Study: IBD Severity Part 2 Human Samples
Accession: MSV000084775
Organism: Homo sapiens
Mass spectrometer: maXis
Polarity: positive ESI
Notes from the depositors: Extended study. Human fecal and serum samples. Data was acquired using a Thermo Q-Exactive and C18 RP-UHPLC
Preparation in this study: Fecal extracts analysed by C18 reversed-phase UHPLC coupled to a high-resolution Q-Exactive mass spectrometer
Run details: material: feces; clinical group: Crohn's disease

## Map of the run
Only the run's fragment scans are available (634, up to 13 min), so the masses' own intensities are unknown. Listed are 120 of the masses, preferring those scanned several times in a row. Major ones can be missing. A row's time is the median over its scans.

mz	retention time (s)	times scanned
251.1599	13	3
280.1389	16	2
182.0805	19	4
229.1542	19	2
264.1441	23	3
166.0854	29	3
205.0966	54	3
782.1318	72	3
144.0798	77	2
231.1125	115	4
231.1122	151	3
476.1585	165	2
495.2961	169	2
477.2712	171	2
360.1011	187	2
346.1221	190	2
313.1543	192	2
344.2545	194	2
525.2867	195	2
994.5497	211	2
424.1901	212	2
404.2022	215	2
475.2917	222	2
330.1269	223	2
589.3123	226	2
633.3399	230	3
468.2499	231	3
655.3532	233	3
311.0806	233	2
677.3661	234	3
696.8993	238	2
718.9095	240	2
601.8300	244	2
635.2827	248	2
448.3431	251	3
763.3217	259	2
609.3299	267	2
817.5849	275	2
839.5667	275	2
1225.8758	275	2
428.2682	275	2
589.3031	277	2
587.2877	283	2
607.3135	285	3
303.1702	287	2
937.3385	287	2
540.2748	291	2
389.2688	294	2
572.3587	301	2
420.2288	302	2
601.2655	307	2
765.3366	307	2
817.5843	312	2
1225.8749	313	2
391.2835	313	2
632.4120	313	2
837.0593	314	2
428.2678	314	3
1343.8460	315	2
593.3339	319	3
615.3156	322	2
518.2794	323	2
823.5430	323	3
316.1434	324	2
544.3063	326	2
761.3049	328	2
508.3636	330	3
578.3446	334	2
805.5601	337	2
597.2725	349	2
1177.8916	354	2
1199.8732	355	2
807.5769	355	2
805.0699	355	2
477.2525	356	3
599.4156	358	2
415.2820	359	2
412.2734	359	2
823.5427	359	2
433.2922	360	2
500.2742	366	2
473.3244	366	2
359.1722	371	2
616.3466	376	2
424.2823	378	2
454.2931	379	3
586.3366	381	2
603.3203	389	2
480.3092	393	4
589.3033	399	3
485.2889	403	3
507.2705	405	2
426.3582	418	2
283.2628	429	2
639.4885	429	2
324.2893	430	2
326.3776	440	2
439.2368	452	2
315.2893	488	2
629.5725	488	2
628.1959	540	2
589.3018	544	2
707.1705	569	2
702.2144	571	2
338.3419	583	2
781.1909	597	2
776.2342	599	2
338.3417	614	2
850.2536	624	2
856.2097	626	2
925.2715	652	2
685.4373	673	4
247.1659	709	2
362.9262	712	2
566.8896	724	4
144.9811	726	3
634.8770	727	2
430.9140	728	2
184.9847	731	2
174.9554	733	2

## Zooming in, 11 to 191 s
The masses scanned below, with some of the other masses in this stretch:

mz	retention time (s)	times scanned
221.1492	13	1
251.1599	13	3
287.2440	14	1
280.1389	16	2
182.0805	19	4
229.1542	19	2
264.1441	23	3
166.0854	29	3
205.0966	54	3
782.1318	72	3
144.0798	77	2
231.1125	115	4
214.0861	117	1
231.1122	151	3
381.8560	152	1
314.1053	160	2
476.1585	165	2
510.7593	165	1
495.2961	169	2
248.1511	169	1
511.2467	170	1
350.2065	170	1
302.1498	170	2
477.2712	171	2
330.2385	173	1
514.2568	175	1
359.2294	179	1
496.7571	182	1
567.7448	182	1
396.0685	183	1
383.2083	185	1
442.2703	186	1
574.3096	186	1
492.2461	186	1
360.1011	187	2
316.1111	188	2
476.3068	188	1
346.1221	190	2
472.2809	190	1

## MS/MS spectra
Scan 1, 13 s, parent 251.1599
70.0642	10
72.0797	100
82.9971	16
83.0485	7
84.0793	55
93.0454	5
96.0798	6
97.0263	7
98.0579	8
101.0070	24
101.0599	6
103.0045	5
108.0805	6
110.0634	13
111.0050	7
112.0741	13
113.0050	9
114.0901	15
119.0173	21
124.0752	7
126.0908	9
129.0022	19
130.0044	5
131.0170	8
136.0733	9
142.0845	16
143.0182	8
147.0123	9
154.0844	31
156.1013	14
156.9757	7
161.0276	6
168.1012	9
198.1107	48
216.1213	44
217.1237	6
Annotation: Ion formula probably C10H23N2O5+. Confidence 0.53.
Peak formulas, by exact mass:
216.1213 C10H18NO4+ (loss of H2O + NH3)
198.1107 C10H16NO3+ (loss of 2 H2O + NH3)
168.1012 C9H14NO2+
156.1013 C8H14NO2+
154.0844 C8H12NO2+
142.0845 C7H12NO2+
136.0733 C8H10NO+
126.0908 C7H12NO+
124.0752 C7H10NO+
114.0901 C6H12NO+
112.0741 C6H10NO+
108.0805 C7H10N+
101.0599 C5H9O2+
98.0579 C5H8NO+
97.0263 C5H5O2+
96.0798 C6H10N+
84.0793 C5H10N+
83.0485 C5H7O+
72.0797 C4H10N+
70.0642 C4H8N+
Possible structures for C10H22N2O5 [M+H]+ (probability):
NCCCCNCC(=O)C(O)C(O)C(O)CO (in silico) (0.08)
NCCCCNCC1(O)OCC(O)C(O)C1O (in silico) (0.03)
none of these (0.89)

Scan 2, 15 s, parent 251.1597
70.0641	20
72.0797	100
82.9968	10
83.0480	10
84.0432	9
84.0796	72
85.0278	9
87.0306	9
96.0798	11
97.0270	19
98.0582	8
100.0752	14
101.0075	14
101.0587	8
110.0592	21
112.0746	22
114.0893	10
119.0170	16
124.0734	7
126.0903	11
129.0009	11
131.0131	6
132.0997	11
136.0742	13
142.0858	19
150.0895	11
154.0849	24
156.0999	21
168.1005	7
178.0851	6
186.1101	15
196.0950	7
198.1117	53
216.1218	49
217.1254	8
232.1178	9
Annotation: Ion formula probably C10H23N2O5+. Confidence 0.53.
Peak formulas, by exact mass:
216.1218 C10H18NO4+ (loss of H2O + NH3)
198.1117 C10H16NO3+ (loss of 2 H2O + NH3)
186.1101 C9H16NO3+
168.1005 C9H14NO2+
156.0999 C8H14NO2+
154.0849 C8H12NO2+
150.0895 C9H12NO+
142.0858 C7H12NO2+
136.0742 C8H10NO+
132.0997 C6H14NO2+
126.0903 C7H12NO+
124.0734 C7H10NO+
114.0893 C6H12NO+
112.0746 C6H10NO+
110.0592 C6H8NO+
101.0587 C5H9O2+
100.0752 C5H10NO+
98.0582 C5H8NO+
97.0270 C5H5O2+
96.0798 C6H10N+
85.0278 C4H5O2+
84.0796 C5H10N+
84.0432 C4H6NO+
83.0480 C5H7O+
72.0797 C4H10N+
70.0641 C4H8N+
Possible structures for C10H22N2O5 [M+H]+ (probability):
NCCCCNCC(=O)C(O)C(O)C(O)CO (in silico) (0.08)
NCCCCNCC1(O)OCC(O)C(O)C1O (in silico) (0.03)
none of these (0.89)

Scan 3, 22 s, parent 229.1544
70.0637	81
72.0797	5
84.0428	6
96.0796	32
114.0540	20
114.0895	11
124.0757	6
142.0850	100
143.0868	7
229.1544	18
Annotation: [M]+ of C11H21N2O3; best candidate, uncertain: Tmap, CC(C(=O)N1CCCC1C(=O)[O-])[N+](C)(C)C. Confidence 0.64.
Peak formulas, by exact mass:
229.1544 C11H21N2O3+ (precursor)
142.0850 C7H12NO2+ (loss of C4H9NO)
124.0757 C7H10NO+
114.0895 C6H12NO+
114.0540 C5H8NO2+
96.0796 C6H10N+
84.0428 C4H6NO+
72.0797 C4H10N+
70.0637 C4H8N+
Possible structures (probability):
Tmap, CC(C(=O)N1CCCC1C(=O)[O-])[N+](C)(C)C as [M]+ (0.64)
C[N+](C)(C)CCC(=O)N1CCCC1C(=O)O as [M]+ (in silico) (0.03)
none of these (0.33)

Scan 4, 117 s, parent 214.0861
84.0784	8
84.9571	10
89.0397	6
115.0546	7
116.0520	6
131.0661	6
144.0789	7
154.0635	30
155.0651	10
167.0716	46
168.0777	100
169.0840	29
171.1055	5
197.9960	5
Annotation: Ion formula C13H12NO2+; adduct and structure open. This ion alone may not settle the call.

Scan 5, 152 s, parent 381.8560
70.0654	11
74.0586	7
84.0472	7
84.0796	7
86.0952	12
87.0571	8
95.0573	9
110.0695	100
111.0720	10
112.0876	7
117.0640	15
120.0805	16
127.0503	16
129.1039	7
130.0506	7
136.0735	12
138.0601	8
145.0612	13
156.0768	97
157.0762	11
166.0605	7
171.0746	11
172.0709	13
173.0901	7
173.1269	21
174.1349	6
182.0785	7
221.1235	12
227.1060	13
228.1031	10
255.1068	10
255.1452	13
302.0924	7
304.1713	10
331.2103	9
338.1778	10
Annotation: Small ions: 120.0805 C8H10N+, 117.0640 C4H9N2O2+, 86.0952 C5H12N+, 84.0796 C5H10N+, 74.0586 C3H8NO+, 70.0654 C4H8N+. Often a marker: 120.0805 (phenylalanine immonium); isomers are possible. Formula: undetermined. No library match.

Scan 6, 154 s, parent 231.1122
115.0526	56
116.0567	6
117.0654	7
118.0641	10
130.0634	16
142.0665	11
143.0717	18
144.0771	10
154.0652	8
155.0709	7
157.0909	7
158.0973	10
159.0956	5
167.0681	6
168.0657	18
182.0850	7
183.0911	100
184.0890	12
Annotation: C13H15N2O2+; most likely C13H14N2O2 as [M+H]+. No structure assigned. Confidence 0.73.
Peak formulas, by exact mass:
183.0911 C12H11N2+ (loss of CH4O2)
130.0634 C9H8N+
118.0641 C8H8N+
117.0654 C4H9N2O2+
115.0526 C9H7+

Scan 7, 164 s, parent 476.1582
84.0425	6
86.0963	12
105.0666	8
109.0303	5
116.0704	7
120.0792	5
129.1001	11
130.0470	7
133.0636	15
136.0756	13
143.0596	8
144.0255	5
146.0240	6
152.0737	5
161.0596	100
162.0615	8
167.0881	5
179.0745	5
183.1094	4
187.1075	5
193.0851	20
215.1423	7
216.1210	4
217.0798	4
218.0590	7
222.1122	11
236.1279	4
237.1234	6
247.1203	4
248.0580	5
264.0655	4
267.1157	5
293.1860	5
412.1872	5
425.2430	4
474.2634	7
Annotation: Small ions: 136.0756 C8H10NO+, 116.0704 C5H10NO2+, 86.0963 C5H12N+. Formula: undetermined. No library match.

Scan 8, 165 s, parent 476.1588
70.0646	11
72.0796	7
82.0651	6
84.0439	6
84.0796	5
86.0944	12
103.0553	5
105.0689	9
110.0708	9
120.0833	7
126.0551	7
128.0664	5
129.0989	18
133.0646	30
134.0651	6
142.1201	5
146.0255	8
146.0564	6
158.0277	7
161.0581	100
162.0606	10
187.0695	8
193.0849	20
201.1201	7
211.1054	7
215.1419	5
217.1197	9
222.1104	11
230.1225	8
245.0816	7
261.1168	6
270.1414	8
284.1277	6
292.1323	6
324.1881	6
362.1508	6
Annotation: Small ions: 126.0551 C6H8NO2+, 105.0689 C8H9+, 86.0944 C5H12N+, 84.0796 C5H10N+, 84.0439 C4H6NO+, 82.0651 C5H8N+, 72.0796 C4H10N+, 70.0646 C4H8N+. Formula: undetermined. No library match.

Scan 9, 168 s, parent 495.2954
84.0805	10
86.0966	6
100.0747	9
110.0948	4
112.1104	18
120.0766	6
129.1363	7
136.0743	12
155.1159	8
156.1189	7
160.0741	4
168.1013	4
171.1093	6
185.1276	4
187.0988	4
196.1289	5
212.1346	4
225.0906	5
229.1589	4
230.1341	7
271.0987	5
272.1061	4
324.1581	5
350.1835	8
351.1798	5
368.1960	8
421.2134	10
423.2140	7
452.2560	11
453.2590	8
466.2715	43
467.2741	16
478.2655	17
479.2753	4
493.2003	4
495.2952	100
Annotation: C28H39N4O4+; most likely C28H38N4O4 as [M+H]+. No structure assigned. A better scan would help confirm this. Confidence 0.92.
Peak formulas, by exact mass:
495.2952 C28H39N4O4+ (precursor)
478.2655 C28H36N3O4+ (loss of NH3)
350.1835 C21H24N3O2+
324.1581 C20H22NO3+
272.1061 C19H14NO+
225.0906 C15H13O2+
196.1289 C6H18N3O4+
185.1276 C9H17N2O2+
168.1013 C9H14NO2+
160.0741 C10H10NO+
155.1159 C8H15N2O+
136.0743 C8H10NO+
129.1363 C7H17N2+
120.0766 C3H10N3O2+
112.1104 C7H14N+
110.0948 C7H12N+
100.0747 C5H10NO+
86.0966 C5H12N+
84.0805 C5H10N+
Possible structures for C28H38N4O4 [M+H]+ (probability):
O=C1CC2NCCCNCCCCN(CCCN1)C(=O)CCc1ccc(O)c(c1)Oc1ccc2cc1 (in silico) (0.16)
none of these (0.84)

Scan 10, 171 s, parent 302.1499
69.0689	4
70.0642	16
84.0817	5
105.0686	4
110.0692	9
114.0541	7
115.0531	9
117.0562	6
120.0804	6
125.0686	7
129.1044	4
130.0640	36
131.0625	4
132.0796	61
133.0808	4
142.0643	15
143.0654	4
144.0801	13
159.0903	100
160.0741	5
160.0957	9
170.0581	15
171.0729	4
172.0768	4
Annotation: Likely trp-pro, NC(Cc1c[nH]c2ccccc12)C(=O)N1CCCC1C(=O)O or a close isomer (C16H19N3O3, [M+H]+). Confidence 0.82.
Peak formulas, by exact mass:
170.0581 C11H8NO+
160.0741 C10H10NO+
159.0903 C10H11N2+
144.0801 C10H10N+
142.0643 C10H8N+
132.0796 C9H10N+
130.0640 C9H8N+
125.0686 C6H9N2O+
120.0804 C8H10N+
115.0531 C9H7+
114.0541 C5H8NO2+
110.0692 C5H8N3+
105.0686 C8H9+
70.0642 C4H8N+

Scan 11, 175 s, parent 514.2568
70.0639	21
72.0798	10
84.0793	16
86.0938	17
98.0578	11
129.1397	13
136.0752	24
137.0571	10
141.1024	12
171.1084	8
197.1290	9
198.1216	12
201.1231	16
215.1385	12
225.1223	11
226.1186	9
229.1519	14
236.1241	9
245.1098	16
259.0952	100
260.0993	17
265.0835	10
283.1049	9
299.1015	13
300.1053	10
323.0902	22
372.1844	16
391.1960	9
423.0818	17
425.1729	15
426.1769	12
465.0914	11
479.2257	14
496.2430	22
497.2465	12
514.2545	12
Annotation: Mass differences fit H2O to 496.2430. Small ions: 84.0793 C5H10N+, 72.0798 C4H10N+, 70.0639 C4H8N+. Often a marker: 84.0793 (lysine or pipecolate immonium), 70.0639 (proline immonium); isomers are possible. Formula: undetermined. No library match.

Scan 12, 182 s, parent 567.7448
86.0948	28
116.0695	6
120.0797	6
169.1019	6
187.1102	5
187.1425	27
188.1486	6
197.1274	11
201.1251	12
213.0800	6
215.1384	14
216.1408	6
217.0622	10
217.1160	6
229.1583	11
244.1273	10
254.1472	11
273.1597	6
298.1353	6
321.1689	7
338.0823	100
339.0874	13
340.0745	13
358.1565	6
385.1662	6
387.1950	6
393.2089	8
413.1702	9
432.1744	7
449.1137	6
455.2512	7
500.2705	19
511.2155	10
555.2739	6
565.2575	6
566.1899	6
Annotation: Small ions: 120.0797 C8H10N+, 116.0695 C5H10NO2+, 86.0948 C5H12N+. Often a marker: 86.0948 (leucine or isoleucine immonium); isomers are possible. Formula: undetermined. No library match.

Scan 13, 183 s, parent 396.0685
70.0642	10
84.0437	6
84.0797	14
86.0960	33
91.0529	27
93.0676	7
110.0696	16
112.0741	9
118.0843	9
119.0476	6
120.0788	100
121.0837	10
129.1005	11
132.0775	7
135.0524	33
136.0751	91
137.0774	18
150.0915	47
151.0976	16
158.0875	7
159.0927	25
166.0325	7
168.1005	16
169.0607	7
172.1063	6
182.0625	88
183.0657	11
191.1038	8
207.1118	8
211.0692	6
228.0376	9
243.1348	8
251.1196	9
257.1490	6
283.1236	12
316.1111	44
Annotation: C16H18N3O5S2+; most likely C16H17N3O5S2 as [M+H]+. No structure assigned. Confidence 0.76.
Peak formulas, by exact mass:
316.1111 C16H18N3O2S+ (loss of SO3)
228.0376 C11H6N3O3+
211.0692 C9H11N2O4+
207.1118 C11H15N2O2+
182.0625 C9H12NOS+
169.0607 C7H9N2O3+
168.1005 C9H14NO2+
136.0751 C8H10NO+
129.1005 C6H13N2O+
120.0788 C8H10N+
119.0476 C8H7O+
118.0843 C5H12NO2+
112.0741 C6H10NO+
110.0696 C5H8N3+
91.0529 C7H7+
86.0960 C5H12N+
84.0797 C5H10N+
84.0437 C4H6NO+
70.0642 C4H8N+
Possible structures for C16H17N3O5S2 [M+H]+ (probability):
COc1ccc2nc(SCc3ncc(COS(=O)(=O)O)cc3C)[nH]c2c1 (in silico) (0.20)
none of these (0.80)

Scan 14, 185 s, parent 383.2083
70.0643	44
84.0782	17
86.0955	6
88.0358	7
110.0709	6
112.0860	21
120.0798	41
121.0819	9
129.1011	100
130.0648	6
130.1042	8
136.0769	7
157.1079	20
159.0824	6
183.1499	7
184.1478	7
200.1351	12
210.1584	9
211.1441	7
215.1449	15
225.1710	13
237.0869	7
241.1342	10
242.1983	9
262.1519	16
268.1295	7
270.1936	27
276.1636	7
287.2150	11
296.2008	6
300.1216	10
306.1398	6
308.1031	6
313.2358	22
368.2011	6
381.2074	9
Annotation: Small ions: 130.0648 C9H8N+, 120.0798 C8H10N+, 86.0955 C5H12N+, 70.0643 C4H8N+. Often a marker: 120.0798 (phenylalanine immonium), 70.0643 (proline immonium); isomers are possible. Formula: undetermined. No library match.

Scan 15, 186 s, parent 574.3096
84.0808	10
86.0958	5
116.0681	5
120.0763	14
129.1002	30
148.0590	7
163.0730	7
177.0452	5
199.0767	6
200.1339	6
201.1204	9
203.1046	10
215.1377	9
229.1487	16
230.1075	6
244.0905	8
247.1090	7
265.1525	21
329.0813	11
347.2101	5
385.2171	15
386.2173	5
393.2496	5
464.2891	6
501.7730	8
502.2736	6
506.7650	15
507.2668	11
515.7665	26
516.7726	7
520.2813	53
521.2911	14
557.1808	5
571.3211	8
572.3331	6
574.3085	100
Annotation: Small ions: 86.0958 C5H12N+, 84.0808 C5H10N+. Often a marker: 84.0808 (lysine or pipecolate immonium); isomers are possible. Formula: undetermined. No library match.

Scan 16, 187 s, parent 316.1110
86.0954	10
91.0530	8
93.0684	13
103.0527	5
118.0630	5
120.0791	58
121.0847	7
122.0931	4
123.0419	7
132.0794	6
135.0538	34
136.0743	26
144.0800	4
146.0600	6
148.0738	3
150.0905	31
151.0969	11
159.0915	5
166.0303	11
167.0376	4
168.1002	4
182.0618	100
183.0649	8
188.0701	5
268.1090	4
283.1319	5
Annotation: [M+H]+ of C16H17N3O2S, probably 5-O-Desmethyl Omeprazole Sulfide, COc1c(C)cnc(CSc2nc3ccc(O)cc3[nH]2)c1C. Confidence 0.74.
Peak formulas, by exact mass:
188.0701 C11H10NO2+
182.0618 C9H12NOS+ (*SCc1ncc(C)c(OC)c1C)
168.1002 C9H14NO2+
166.0303 C8H8NOS+
159.0915 C10H11N2+
150.0905 C9H12NO+ (*Cc1ncc(C)c(OC)c1C)
146.0600 C9H8NO+
144.0800 C10H10N+
136.0743 C8H10NO+ (*c1ncc(C)c(OC)c1C)
135.0538 C7H7N2O+ (*c1nc2ccc(O)cc2[nH]1)
132.0794 C9H10N+
120.0791 C8H10N+
118.0630 C8H8N+
103.0527 C8H7+
93.0684 C7H9+
91.0530 C7H7+
86.0954 C5H12N+
Possible structures for C16H17N3O2S [M+H]+ (probability):
5-O-Desmethyl Omeprazole Sulfide, COc1c(C)cnc(CSc2nc3ccc(O)cc3[nH]2)c1C (0.74)
none of these (0.26)

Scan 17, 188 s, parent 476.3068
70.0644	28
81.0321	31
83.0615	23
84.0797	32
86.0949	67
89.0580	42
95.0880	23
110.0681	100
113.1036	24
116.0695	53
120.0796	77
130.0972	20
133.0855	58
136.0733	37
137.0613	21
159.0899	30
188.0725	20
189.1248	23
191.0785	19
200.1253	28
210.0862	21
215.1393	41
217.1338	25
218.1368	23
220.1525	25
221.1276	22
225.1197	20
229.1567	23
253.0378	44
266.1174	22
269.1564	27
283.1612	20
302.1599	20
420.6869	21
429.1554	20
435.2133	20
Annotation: Ion formula probably C20H46NO11+. A better scan would help confirm this. Confidence 0.88.
Peak formulas, by exact mass:
269.1564 C11H25O7+
229.1567 C16H21O+
220.1525 C10H22NO4+
218.1368 C10H20NO4+
200.1253 C10H18NO3+
189.1248 C13H17O+
133.0855 C6H13O3+
89.0580 C4H9O2+
81.0321 C5H5O+

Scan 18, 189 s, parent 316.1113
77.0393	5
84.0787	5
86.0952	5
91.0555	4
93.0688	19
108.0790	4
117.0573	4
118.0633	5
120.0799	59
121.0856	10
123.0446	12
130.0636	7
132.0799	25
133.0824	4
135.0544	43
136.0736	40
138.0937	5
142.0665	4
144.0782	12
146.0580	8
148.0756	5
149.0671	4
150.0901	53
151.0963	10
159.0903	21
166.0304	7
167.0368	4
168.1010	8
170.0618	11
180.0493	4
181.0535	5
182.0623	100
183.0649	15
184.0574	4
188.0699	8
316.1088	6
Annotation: [M+H]+ of C16H17N3O2S, probably 5-O-Desmethyl Omeprazole Sulfide, COc1c(C)cnc(CSc2nc3ccc(O)cc3[nH]2)c1C. Confidence 0.72.
Peak formulas, by exact mass:
316.1088 C16H18N3O2S+ (precursor)
188.0699 C11H10NO2+
182.0623 C9H12NOS+ (*SCc1ncc(C)c(OC)c1C)
170.0618 C8H12NOS+
168.1010 C9H14NO2+
166.0304 C8H8NOS+
159.0903 C10H11N2+
150.0901 C9H12NO+ (*Cc1ncc(C)c(OC)c1C)
148.0756 C9H10NO+
146.0580 C9H8NO+
142.0665 C7H12NS+
136.0736 C8H10NO+ (*c1ncc(C)c(OC)c1C)
135.0544 C7H7N2O+ (*c1nc2ccc(O)cc2[nH]1)
132.0799 C9H10N+
130.0636 C9H8N+
120.0799 C8H10N+
118.0633 C8H8N+
108.0790 C7H10N+
93.0688 C7H9+
86.0952 C5H12N+
Possible structures for C16H17N3O2S [M+H]+ (probability):
5-O-Desmethyl Omeprazole Sulfide, COc1c(C)cnc(CSc2nc3ccc(O)cc3[nH]2)c1C (0.72)
none of these (0.28)

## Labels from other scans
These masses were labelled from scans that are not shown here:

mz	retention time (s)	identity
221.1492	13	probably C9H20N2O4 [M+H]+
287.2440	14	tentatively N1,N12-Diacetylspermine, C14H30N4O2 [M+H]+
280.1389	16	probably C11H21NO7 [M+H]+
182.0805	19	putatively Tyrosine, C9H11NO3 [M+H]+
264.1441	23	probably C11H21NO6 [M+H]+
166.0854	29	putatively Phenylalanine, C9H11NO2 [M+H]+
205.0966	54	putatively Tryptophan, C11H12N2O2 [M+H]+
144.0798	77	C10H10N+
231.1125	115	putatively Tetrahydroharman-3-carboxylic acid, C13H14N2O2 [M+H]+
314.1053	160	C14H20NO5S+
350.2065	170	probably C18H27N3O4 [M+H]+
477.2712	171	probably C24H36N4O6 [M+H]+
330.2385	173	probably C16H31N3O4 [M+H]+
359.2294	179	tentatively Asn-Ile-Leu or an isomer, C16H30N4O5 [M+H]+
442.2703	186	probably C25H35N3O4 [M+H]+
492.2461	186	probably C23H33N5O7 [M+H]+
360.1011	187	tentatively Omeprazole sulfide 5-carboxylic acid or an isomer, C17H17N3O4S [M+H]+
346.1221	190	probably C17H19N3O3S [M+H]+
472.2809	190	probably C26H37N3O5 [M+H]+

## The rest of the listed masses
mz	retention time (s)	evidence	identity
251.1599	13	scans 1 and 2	tentatively C10H23N2O5+
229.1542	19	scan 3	tentatively Tmap, C11H21N2O3 [M]+
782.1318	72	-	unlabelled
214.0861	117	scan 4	probably C13H12NO2+
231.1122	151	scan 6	probably C13H14N2O2 [M+H]+
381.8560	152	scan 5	unlabelled
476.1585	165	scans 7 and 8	unlabelled
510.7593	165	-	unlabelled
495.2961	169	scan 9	probably C28H38N4O4 [M+H]+
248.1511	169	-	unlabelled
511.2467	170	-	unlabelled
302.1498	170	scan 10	likely trp-pro or an isomer, C16H19N3O3 [M+H]+
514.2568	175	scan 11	unlabelled
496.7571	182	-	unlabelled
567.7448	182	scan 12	unlabelled
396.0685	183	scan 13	probably C16H17N3O5S2 [M+H]+
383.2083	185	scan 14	unlabelled
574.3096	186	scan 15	unlabelled
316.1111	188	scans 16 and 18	likely 5-O-Desmethyl Omeprazole Sulfide, C16H17N3O2S [M+H]+
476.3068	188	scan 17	tentatively C20H46NO11+